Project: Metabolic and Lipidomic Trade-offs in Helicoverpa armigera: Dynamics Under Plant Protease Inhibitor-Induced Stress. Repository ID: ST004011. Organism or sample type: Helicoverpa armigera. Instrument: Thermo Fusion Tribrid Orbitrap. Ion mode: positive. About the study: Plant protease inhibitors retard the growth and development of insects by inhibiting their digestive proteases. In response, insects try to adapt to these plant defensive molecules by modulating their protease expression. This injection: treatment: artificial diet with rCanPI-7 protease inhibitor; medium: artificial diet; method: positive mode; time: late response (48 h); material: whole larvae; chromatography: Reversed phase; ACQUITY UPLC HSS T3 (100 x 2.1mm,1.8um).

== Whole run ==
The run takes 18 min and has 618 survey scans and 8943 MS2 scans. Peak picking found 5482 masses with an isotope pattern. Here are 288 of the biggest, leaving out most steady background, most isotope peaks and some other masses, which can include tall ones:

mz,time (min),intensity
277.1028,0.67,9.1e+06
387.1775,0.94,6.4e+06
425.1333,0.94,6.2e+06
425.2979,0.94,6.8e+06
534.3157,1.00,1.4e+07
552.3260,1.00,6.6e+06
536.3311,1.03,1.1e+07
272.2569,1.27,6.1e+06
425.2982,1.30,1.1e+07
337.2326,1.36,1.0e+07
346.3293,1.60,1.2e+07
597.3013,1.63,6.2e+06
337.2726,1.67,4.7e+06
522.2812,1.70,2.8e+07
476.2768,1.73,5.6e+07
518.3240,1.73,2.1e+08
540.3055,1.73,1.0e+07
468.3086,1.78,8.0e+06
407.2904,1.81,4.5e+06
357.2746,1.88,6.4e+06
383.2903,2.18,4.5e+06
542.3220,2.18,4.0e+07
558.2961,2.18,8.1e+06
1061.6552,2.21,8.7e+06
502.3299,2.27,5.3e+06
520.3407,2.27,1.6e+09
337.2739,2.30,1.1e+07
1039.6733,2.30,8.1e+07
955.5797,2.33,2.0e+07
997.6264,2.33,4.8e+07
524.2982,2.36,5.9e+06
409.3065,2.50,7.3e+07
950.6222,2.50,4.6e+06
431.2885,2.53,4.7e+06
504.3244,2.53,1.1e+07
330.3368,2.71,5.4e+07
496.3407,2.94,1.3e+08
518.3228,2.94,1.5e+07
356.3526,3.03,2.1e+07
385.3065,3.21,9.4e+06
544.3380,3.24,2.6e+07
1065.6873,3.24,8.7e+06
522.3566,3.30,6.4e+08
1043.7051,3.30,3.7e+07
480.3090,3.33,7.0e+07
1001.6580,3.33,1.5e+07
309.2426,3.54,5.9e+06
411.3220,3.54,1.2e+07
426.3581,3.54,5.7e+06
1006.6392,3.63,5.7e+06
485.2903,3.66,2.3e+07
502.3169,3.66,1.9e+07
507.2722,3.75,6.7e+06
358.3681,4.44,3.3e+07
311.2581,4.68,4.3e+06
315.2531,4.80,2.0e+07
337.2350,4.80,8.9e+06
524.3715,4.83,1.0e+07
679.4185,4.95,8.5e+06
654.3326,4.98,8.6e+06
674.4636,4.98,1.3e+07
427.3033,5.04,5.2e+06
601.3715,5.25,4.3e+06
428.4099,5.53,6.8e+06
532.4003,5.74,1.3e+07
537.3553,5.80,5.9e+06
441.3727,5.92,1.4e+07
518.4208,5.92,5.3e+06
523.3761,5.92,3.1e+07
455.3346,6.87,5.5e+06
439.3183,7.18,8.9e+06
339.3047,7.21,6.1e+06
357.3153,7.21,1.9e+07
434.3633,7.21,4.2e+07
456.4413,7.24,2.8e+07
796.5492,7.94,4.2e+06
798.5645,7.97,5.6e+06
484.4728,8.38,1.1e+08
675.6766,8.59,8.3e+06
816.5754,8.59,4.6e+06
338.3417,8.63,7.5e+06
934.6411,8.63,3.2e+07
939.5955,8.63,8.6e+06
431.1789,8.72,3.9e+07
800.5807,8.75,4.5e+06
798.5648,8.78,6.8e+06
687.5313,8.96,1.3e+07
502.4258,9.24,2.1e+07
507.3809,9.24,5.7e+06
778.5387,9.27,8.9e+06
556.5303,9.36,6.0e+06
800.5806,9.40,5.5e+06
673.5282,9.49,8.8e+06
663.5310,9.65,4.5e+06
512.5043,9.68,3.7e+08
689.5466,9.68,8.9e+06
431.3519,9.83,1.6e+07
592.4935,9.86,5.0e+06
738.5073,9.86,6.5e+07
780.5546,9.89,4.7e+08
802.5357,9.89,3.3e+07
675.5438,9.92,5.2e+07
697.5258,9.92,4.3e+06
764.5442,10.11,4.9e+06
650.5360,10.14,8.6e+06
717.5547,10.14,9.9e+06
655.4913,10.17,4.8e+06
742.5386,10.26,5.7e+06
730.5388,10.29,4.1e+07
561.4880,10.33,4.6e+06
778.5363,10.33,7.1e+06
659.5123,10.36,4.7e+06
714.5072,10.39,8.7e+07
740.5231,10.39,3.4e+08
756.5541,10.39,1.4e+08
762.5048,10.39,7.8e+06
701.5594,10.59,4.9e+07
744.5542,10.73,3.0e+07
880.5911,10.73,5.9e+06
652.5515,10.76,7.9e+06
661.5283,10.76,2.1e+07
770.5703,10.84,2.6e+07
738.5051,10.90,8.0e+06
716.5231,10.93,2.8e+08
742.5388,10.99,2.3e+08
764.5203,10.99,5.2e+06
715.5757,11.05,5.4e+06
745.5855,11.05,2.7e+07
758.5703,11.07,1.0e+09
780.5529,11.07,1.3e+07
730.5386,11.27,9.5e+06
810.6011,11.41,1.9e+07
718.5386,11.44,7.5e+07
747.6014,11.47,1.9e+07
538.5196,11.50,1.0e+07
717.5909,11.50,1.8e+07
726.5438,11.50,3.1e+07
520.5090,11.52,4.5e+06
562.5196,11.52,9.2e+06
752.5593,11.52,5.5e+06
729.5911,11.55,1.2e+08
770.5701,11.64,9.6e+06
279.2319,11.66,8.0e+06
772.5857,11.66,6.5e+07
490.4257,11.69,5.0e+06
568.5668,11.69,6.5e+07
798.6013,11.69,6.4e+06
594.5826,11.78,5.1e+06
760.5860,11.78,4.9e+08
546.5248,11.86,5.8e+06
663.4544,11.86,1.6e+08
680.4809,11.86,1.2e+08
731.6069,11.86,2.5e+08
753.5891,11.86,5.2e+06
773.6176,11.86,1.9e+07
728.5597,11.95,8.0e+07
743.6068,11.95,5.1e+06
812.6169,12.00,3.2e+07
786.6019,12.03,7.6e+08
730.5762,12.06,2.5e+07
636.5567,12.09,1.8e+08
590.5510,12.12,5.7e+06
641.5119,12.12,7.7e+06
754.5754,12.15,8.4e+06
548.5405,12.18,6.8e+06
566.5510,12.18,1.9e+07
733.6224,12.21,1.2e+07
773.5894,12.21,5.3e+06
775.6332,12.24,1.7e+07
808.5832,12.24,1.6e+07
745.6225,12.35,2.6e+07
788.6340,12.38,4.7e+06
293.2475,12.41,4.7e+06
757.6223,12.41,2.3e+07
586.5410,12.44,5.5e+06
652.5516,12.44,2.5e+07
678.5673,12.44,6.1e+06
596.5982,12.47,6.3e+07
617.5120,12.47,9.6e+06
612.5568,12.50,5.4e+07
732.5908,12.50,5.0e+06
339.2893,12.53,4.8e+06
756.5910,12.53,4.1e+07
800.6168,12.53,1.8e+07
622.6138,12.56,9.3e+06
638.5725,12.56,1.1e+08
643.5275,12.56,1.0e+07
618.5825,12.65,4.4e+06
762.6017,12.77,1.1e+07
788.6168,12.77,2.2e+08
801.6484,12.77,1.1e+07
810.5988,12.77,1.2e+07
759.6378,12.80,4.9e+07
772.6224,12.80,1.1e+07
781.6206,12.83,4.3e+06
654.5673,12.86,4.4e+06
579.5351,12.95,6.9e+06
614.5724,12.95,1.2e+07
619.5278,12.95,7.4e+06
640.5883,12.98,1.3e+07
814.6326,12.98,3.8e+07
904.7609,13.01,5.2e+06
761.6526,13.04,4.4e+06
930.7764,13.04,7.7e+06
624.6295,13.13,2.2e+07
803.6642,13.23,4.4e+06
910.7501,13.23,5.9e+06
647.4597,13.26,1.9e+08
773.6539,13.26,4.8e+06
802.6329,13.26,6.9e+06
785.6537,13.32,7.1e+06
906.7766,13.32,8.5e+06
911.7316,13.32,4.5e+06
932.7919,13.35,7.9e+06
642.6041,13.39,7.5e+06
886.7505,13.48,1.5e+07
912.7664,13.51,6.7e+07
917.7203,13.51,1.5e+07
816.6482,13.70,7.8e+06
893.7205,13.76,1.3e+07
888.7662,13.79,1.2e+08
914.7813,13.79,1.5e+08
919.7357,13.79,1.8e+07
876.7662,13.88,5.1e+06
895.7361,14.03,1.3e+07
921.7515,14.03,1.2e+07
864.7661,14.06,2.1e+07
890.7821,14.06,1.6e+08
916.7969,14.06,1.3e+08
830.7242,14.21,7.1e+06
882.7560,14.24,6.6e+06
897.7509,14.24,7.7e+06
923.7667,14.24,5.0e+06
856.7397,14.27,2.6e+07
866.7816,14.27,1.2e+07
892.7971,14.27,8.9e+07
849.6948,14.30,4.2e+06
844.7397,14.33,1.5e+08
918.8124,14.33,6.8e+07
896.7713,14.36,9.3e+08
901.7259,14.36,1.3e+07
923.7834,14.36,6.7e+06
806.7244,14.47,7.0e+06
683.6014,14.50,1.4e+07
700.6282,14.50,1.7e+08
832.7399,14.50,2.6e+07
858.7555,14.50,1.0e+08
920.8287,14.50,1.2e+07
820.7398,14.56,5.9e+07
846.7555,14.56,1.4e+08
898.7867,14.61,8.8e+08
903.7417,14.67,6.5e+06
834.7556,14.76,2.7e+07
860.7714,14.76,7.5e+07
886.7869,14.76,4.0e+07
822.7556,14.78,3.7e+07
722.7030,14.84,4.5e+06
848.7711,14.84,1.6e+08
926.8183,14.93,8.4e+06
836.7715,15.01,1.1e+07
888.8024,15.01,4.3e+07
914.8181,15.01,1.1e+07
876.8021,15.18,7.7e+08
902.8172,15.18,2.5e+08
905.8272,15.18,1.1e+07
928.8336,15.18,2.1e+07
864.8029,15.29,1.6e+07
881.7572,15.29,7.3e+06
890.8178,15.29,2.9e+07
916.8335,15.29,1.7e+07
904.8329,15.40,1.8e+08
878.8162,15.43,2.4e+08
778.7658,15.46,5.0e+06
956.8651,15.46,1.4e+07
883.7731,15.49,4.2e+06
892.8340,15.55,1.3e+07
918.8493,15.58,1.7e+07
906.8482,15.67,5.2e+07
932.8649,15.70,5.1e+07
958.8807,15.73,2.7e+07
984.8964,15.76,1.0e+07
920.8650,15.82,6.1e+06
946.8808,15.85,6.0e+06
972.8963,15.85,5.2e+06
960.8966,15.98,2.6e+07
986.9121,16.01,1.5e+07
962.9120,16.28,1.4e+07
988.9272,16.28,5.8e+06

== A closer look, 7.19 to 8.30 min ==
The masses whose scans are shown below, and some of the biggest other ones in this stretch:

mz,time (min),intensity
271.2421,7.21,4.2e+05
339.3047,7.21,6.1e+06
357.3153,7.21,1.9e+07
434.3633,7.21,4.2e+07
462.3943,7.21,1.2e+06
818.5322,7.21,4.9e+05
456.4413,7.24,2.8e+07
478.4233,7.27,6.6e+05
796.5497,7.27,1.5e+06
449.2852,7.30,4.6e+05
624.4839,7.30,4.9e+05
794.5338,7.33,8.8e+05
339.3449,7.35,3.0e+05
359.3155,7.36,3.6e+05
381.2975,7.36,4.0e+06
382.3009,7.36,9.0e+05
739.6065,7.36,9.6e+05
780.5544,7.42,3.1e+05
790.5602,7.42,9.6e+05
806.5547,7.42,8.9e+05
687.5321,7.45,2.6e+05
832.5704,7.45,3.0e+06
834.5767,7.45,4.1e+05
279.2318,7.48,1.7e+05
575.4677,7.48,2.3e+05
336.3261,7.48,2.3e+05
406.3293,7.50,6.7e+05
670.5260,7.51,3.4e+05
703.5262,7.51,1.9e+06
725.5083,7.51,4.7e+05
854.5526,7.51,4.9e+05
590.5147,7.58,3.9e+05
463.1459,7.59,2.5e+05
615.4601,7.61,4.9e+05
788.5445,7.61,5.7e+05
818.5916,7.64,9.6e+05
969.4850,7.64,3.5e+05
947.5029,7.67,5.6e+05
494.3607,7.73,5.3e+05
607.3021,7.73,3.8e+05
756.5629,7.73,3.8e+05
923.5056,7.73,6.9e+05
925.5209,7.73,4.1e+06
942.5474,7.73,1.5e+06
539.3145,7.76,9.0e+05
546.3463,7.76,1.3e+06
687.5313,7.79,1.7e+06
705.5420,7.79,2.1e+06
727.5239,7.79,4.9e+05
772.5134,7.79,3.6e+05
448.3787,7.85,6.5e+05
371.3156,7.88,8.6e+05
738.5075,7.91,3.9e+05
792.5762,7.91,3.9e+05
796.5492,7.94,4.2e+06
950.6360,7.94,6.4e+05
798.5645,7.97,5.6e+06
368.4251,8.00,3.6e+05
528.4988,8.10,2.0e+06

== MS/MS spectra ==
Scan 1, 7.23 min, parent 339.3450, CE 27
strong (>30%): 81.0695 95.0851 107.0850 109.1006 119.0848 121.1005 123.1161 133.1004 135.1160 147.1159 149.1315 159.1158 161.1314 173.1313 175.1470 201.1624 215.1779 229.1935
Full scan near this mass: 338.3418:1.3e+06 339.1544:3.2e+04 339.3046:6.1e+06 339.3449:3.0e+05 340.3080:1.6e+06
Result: Composition C22H44NO+; not identified further. Class: Fatty Acyls. The selected precursor is its M+1 isotope peak. The spectrum may be mixed.

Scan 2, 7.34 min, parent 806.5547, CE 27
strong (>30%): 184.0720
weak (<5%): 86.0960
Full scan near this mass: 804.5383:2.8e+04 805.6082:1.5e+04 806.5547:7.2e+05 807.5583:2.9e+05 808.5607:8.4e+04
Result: Composition C42H81NO11P+; not identified further. Class: Glycerophospholipids.
Peaks: 184.0720: C5H15NO4P+

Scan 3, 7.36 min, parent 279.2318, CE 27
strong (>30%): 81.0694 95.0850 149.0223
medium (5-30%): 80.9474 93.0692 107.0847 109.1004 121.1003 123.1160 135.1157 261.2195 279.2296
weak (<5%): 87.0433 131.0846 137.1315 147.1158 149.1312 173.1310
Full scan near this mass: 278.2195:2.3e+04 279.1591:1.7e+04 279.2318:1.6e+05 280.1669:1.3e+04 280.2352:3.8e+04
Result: Composition C18H31O2+; not identified further. Much of the strong signal is not assigned to this ion.

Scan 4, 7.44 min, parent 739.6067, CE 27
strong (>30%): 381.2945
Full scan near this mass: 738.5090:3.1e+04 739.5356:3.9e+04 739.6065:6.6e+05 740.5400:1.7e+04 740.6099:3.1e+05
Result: Tentative composition C42H84NaO8+. This scan alone may not settle the call.
Peaks: 381.2945: C21H42NaO4+

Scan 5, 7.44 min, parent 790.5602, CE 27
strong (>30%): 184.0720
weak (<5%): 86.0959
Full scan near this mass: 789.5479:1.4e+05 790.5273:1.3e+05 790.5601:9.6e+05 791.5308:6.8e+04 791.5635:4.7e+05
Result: Likely formula C42H80NO10P ([M+H]+, ion C42H81NO10P+). Class: Glycerophospholipids.
Peaks: 184.0720: C5H15NO4P+

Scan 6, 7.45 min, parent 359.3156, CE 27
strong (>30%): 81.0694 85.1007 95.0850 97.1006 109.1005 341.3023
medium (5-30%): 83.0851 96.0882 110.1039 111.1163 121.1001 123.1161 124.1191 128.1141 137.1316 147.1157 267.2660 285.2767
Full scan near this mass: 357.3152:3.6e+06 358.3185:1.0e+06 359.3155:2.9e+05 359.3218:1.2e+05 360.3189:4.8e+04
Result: Level 3: C21H42O4 | [M+H]+ | MG 18:0 or isomer.
Peaks: 341.3023: C21H41O3+ (loss of H2O); 285.2767: C18H37O2+ (loss of C3H6O2); 267.2660: C18H35O+ (loss of C3H8O3); 137.1316: C10H17+; 123.1161: C9H15+; 121.1001: C9H13+; 111.1163: C8H15+; 109.1005: C8H13+; 97.1006: C7H13+; 95.0850: C7H11+; 85.1007: C6H13+; 83.0851: C6H11+; 81.0694: C6H9+

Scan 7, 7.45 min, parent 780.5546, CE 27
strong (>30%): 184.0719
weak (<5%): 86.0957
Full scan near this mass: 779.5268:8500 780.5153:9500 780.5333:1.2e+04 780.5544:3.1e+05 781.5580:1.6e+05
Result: Lipid: PC 36:5 (C44H78NO8P, [M+H]+).
Peaks: 184.0719: C5H15NO4P+

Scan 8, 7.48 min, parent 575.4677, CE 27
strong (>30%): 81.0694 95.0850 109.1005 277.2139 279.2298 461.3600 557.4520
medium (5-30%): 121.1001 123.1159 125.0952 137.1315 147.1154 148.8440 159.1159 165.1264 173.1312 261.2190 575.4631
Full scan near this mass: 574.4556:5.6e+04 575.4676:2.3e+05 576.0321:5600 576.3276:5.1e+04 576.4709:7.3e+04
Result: Tentative composition C36H63O5+.
Peaks: 575.4631: C36H63O5+ (precursor); 557.4520: C36H61O4+ (loss of H2O); 461.3600: C29H49O4+; 279.2298: C18H31O2+; 277.2139: C18H29O2+; 261.2190: C18H29O+; 173.1312: C13H17+; 165.1264: C11H17O+; 159.1159: C12H15+; 147.1154: C11H15+; 137.1315: C10H17+; 125.0952: C8H13O+; 123.1159: C9H15+; 121.1001: C9H13+; 109.1005: C8H13+; 95.0850: C7H11+; 81.0694: C6H9+

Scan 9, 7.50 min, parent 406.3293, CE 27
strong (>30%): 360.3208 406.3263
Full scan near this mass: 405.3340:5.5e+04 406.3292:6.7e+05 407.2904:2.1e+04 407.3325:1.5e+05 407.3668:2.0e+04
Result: Composition C23H45NNaO3+; not identified further. This scan alone may not settle the call.
Chance of each structure for C23H45NO3 [M+Na]+: Serinolamide A, CCCCCCCCCCCCCC=CCCC(=O)N(C)C(CO)COC (9%); 11-(dodecanoylamino)undecanoic acid, CCCCCCCCCCCC(=O)NCCCCCCCCCCC(=O)O (3%); something else (88%)
Peaks: 406.3263: C23H45NNaO3+ (precursor); 360.3208: C22H43NNaO+ (loss of CH2O2)

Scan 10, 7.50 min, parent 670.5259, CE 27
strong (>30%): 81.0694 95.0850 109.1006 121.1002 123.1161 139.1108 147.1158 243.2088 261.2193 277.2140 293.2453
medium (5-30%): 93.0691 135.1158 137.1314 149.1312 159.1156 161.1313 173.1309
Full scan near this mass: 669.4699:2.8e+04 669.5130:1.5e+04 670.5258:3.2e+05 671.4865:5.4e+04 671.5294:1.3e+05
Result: Tentative composition C38H72NO8+.
Peaks: 293.2453: C19H33O2+; 277.2140: C18H29O2+; 261.2193: C18H29O+; 243.2088: C18H27+; 173.1309: C13H17+; 161.1313: C12H17+; 159.1156: C12H15+; 149.1312: C11H17+; 147.1158: C11H15+; 139.1108: C9H15O+; 137.1314: C10H17+; 135.1158: C10H15+; 123.1161: C9H15+; 121.1002: C9H13+; 109.1006: C8H13+; 95.0850: C7H11+; 93.0691: C7H9+; 81.0694: C6H9+

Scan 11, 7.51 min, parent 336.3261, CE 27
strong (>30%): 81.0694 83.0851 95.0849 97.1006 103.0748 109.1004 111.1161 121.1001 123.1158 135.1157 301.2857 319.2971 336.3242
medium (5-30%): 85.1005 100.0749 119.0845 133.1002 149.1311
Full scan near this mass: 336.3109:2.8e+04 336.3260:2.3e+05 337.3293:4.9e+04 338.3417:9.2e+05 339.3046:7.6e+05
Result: Likely formula C22H41NO ([M+H]+, ion C22H42NO+).
Peaks: 336.3242: C22H42NO+ (precursor); 319.2971: C22H39O+ (loss of NH3); 149.1311: C11H17+; 135.1157: C10H15+; 133.1002: C10H13+; 123.1158: C9H15+; 121.1001: C9H13+; 119.0845: C9H11+; 111.1161: C8H15+; 109.1004: C8H13+; 100.0749: C5H10NO+; 97.1006: C7H13+; 95.0849: C7H11+; 85.1005: C6H13+; 83.0851: C6H11+; 81.0694: C6H9+

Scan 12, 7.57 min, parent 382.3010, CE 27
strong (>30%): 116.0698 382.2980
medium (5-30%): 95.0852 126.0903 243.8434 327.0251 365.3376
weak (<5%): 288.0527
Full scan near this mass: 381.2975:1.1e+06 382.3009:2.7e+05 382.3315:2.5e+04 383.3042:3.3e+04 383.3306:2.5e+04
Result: By mass alone: 126.0903 C7H12NO+, 116.0698 C5H10NO2+, 95.0852 C7H11+.

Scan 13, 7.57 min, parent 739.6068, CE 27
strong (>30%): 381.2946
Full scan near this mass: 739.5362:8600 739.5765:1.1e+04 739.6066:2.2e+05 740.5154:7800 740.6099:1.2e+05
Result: Elutes with scan 6, and together they fit one molecule, C21H42O4, as [M+H]+ there and [2M+Na]+ here. A weak lead: MG 18:0, C21H42O4, [2M+Na]+. This ion alone may not settle the call.
Peaks: 381.2946: C21H42NaO4+

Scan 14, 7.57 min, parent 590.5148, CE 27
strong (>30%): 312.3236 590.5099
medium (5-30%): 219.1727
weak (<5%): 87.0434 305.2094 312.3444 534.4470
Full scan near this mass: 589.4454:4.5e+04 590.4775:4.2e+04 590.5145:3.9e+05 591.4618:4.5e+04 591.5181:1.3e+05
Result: Precursor ion composition C37H68NO4+; no structure assigned.
Peaks: 590.5099: C37H68NO4+ (precursor); 312.3236: C20H42NO+; 305.2094: C19H29O3+; 219.1727: C15H23O+

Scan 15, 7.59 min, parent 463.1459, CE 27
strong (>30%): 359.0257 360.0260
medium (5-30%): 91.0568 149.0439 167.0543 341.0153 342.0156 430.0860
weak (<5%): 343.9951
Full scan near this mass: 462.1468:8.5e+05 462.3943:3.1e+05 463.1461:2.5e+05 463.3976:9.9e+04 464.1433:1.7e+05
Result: Reads as siloxane background ion.

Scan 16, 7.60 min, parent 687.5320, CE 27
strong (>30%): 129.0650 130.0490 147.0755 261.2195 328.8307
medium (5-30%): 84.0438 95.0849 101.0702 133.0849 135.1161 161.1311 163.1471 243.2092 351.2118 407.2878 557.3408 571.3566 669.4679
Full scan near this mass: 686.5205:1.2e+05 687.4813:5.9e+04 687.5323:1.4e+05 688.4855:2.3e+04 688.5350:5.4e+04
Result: Tentatively CCCCCC=CCC=CCCCCCCCC(=O)OC(C)CCCC=CCC=CCCCCCCCC(=O)NC(CCC(N)=O)C(=O)O or a related isomer (C41H70N2O6, [M+H]+). Class: Carboxylic acids and derivatives.
Chance of each structure for C41H70N2O6 [M+H]+: CCCCCC=CCC=CCCCCCCCC(=O)OC(C)CCCC=CCC=CCCCCCCCC(=O)NC(CCC(N)=O)C(=O)O (23%); CCCCCC=CCC=CCCCCCCCC(=O)OC(C=CCC=CCCCCC)CCCCCCC(=O)NC(CCC(N)=O)C(=O)O (in silico) (4%); something else (73%)
Peaks: 407.2878: C23H39N2O4+; 261.2195: C18H29O+; 243.2092: C18H27+; 163.1471: C12H19+; 161.1311: C12H17+; 147.0755: C5H11N2O3+; 135.1161: C10H15+; 130.0490: C5H8NO3+; 129.0650: C5H9N2O2+; 101.0702: C4H9N2O+; 95.0849: C7H11+; 84.0438: C4H6NO+

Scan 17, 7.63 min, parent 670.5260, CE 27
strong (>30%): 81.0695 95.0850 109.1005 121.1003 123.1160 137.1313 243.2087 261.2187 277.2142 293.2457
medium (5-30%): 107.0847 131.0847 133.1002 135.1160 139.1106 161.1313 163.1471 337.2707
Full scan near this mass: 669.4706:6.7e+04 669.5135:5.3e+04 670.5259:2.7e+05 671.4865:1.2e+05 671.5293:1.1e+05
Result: Likely formula C38H68O8 ([M+NH4]+, ion C38H72NO8+).
Peaks: 337.2707: C21H37O3+; 293.2457: C19H33O2+; 277.2142: C18H29O2+; 261.2187: C18H29O+; 243.2087: C18H27+; 163.1471: C12H19+; 161.1313: C12H17+; 139.1106: C9H15O+; 137.1313: C10H17+; 135.1160: C10H15+; 133.1002: C10H13+; 131.0847: C10H11+; 123.1160: C9H15+; 121.1003: C9H13+; 109.1005: C8H13+; 107.0847: C8H11+; 95.0850: C7H11+; 81.0695: C6H9+

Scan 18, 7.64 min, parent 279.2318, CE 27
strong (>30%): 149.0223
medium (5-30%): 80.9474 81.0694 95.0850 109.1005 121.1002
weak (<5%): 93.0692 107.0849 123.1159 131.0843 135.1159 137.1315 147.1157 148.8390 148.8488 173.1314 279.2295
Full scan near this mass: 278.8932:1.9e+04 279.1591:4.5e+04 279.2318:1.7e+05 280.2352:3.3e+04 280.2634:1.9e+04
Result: Composition C18H31O2+; not identified further. Much of the strong signal is not assigned to this ion.

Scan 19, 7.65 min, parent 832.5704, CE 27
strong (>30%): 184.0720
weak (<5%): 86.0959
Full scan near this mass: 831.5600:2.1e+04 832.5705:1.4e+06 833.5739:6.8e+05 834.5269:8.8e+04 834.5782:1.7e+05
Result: Tentative composition C44H83NO11P+. Class: Glycerophospholipids.
Peaks: 184.0720: C5H15NO4P+

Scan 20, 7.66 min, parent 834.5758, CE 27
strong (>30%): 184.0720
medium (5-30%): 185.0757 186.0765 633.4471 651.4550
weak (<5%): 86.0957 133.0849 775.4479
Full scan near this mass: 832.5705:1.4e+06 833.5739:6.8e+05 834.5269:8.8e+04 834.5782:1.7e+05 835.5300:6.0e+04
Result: Tentative composition C44H83NO11P+. The selected precursor is its M+2 isotope peak.

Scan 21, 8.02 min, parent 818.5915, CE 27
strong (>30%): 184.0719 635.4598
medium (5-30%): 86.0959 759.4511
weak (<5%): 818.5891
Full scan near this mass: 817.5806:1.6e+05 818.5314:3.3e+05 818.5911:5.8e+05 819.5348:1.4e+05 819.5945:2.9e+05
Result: [M+H]+ of PC 36:2;O2, C44H84NO10P.
Peaks: 818.5891: C44H85NO10P+ (precursor); 635.4598: C34H68O8P+; 184.0719: C5H15NO4P+; 86.0959: C5H12N+

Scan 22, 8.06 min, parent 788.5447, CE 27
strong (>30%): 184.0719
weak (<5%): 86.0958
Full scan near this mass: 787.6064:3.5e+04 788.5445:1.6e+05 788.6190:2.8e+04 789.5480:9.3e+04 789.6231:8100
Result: Probably PS 36:2, C42H78NO10P, as [M+H]+.
Peaks: 184.0719: C5H15NO4P+

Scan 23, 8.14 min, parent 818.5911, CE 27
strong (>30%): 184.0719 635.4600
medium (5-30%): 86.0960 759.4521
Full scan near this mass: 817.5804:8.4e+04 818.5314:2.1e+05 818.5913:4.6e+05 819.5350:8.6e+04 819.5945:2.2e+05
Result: [M+H]+ of PC 36:2;O2, C44H84NO10P.
Peaks: 635.4600: C34H68O8P+; 184.0719: C5H15NO4P+; 86.0960: C5H12N+

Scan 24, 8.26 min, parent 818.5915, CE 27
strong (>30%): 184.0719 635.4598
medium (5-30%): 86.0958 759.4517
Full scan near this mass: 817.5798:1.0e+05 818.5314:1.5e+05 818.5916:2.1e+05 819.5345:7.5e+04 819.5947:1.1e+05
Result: [M+H]+ of PC 36:2;O2, C44H84NO10P.
Peaks: 635.4598: C34H68O8P+; 184.0719: C5H15NO4P+; 86.0958: C5H12N+

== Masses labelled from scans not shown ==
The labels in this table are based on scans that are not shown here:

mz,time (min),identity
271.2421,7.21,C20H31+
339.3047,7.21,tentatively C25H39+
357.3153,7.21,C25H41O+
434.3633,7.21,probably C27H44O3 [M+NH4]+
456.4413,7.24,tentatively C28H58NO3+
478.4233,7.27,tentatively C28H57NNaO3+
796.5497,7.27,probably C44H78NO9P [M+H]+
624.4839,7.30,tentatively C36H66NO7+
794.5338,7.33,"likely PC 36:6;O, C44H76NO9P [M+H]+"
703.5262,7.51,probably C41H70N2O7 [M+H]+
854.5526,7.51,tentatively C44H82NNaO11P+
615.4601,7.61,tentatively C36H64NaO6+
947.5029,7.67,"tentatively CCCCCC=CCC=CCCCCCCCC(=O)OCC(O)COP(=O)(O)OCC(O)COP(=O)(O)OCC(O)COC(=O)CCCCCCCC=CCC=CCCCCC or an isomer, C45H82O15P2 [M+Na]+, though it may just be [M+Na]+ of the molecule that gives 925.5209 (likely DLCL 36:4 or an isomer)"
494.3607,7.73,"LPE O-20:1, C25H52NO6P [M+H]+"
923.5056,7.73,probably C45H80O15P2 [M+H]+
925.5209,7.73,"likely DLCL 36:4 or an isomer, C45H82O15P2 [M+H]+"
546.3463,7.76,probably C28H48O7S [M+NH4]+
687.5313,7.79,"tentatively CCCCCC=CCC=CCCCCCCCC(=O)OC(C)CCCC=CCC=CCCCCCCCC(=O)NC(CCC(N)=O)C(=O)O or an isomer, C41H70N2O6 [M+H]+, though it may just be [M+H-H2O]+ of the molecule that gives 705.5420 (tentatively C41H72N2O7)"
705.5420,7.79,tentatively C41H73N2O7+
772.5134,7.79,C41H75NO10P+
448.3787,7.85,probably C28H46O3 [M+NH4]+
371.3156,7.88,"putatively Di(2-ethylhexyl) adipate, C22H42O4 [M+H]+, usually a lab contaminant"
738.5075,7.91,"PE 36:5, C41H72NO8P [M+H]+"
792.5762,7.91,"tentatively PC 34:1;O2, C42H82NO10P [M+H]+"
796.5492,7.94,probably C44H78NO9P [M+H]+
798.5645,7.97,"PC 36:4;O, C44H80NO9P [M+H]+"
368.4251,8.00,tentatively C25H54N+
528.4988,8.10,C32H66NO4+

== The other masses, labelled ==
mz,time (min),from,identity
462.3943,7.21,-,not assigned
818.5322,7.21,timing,probably [M+Na]+ of the molecule that gives 796.5497 (C44H78NO9P)
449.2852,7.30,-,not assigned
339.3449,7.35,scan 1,perhaps an isotope peak of C22H44NO+
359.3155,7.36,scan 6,"tentatively MG 18:0 or an isomer, C21H42O4 [M+H]+"
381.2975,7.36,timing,probably [M+Na]+ of the molecule that gives 359.3155 (tentatively MG 18:0 or an isomer)
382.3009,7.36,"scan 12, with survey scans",probably an isotope peak of 381.2975
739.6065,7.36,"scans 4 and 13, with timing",probably [2M+Na]+ of the molecule that gives 359.3155 (tentatively MG 18:0 or an isomer)
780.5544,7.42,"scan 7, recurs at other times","PC 36:5, C44H78NO8P [M+H]+ (perhaps background, or a peak's tail)"
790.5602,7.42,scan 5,probably C42H80NO10P [M+H]+
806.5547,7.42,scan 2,C42H81NO11P+
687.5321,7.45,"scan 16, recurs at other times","tentatively CCCCCC=CCC=CCCCCCCCC(=O)OC(C)CCCC=CCC=CCCCCCCCC(=O)NC(CCC(N)=O)C(=O)O or an isomer, C41H70N2O6 [M+H]+ (perhaps background, or a peak's tail)"
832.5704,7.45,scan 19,tentatively C44H83NO11P+
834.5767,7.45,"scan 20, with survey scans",probably an isotope peak of 832.5704
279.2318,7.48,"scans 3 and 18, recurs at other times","probably C18H31O2+ (the spectrum may be mixed) (perhaps background, or a peak's tail)"
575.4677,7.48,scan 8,tentatively C36H63O5+
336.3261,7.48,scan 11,probably C22H41NO [M+H]+
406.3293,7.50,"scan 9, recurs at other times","probably C23H45NNaO3+ (perhaps background, or a peak's tail)"
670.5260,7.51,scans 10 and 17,probably C38H68O8 [M+NH4]+
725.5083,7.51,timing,probably [M+Na]+ of the molecule that gives 703.5262 (C41H70N2O7)
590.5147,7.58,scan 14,C37H68NO4+
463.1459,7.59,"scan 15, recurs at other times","probably a siloxane background ion (perhaps background, or a peak's tail)"
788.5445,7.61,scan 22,"likely PS 36:2, C42H78NO10P [M+H]+"
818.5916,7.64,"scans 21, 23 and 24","PC 36:2;O2, C44H84NO10P [M+H]+"
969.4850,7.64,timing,probably [M+2Na-H]+ of the molecule that gives 925.5209 (likely DLCL 36:4 or an isomer)
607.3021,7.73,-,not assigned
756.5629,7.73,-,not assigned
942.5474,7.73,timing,probably [M+NH4]+ of the molecule that gives 925.5209 (likely DLCL 36:4 or an isomer)
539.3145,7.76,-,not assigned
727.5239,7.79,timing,probably [M+Na]+ of the molecule that gives 705.5420 (tentatively C41H72N2O7)
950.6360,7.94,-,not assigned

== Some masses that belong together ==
- At 7.27 min, 2 masses probably come from one molecule, C44H78NO9P: 796.5497 [M+H]+ and 818.5322 [M+Na]+.
- At 7.36 min, 3 masses probably come from one molecule, tentatively MG 18:0 or an isomer (C21H42O4): 359.3155 [M+H]+, 381.2975 [M+Na]+ and 739.6065 [2M+Na]+.
- At 7.51 min, 2 masses probably come from one molecule, C41H70N2O7: 703.5262 [M+H]+ and 725.5083 [M+Na]+.
- At 7.73 min, 3 masses probably come from one molecule, likely DLCL 36:4 or an isomer (C45H82O15P2): 925.5209 [M+H]+, 942.5474 [M+NH4]+ and 969.4850 [M+2Na-H]+.
- At 7.79 min, 2 masses probably come from one molecule, C41H72N2O7: 705.5420 [M+H]+ and 727.5239 [M+Na]+.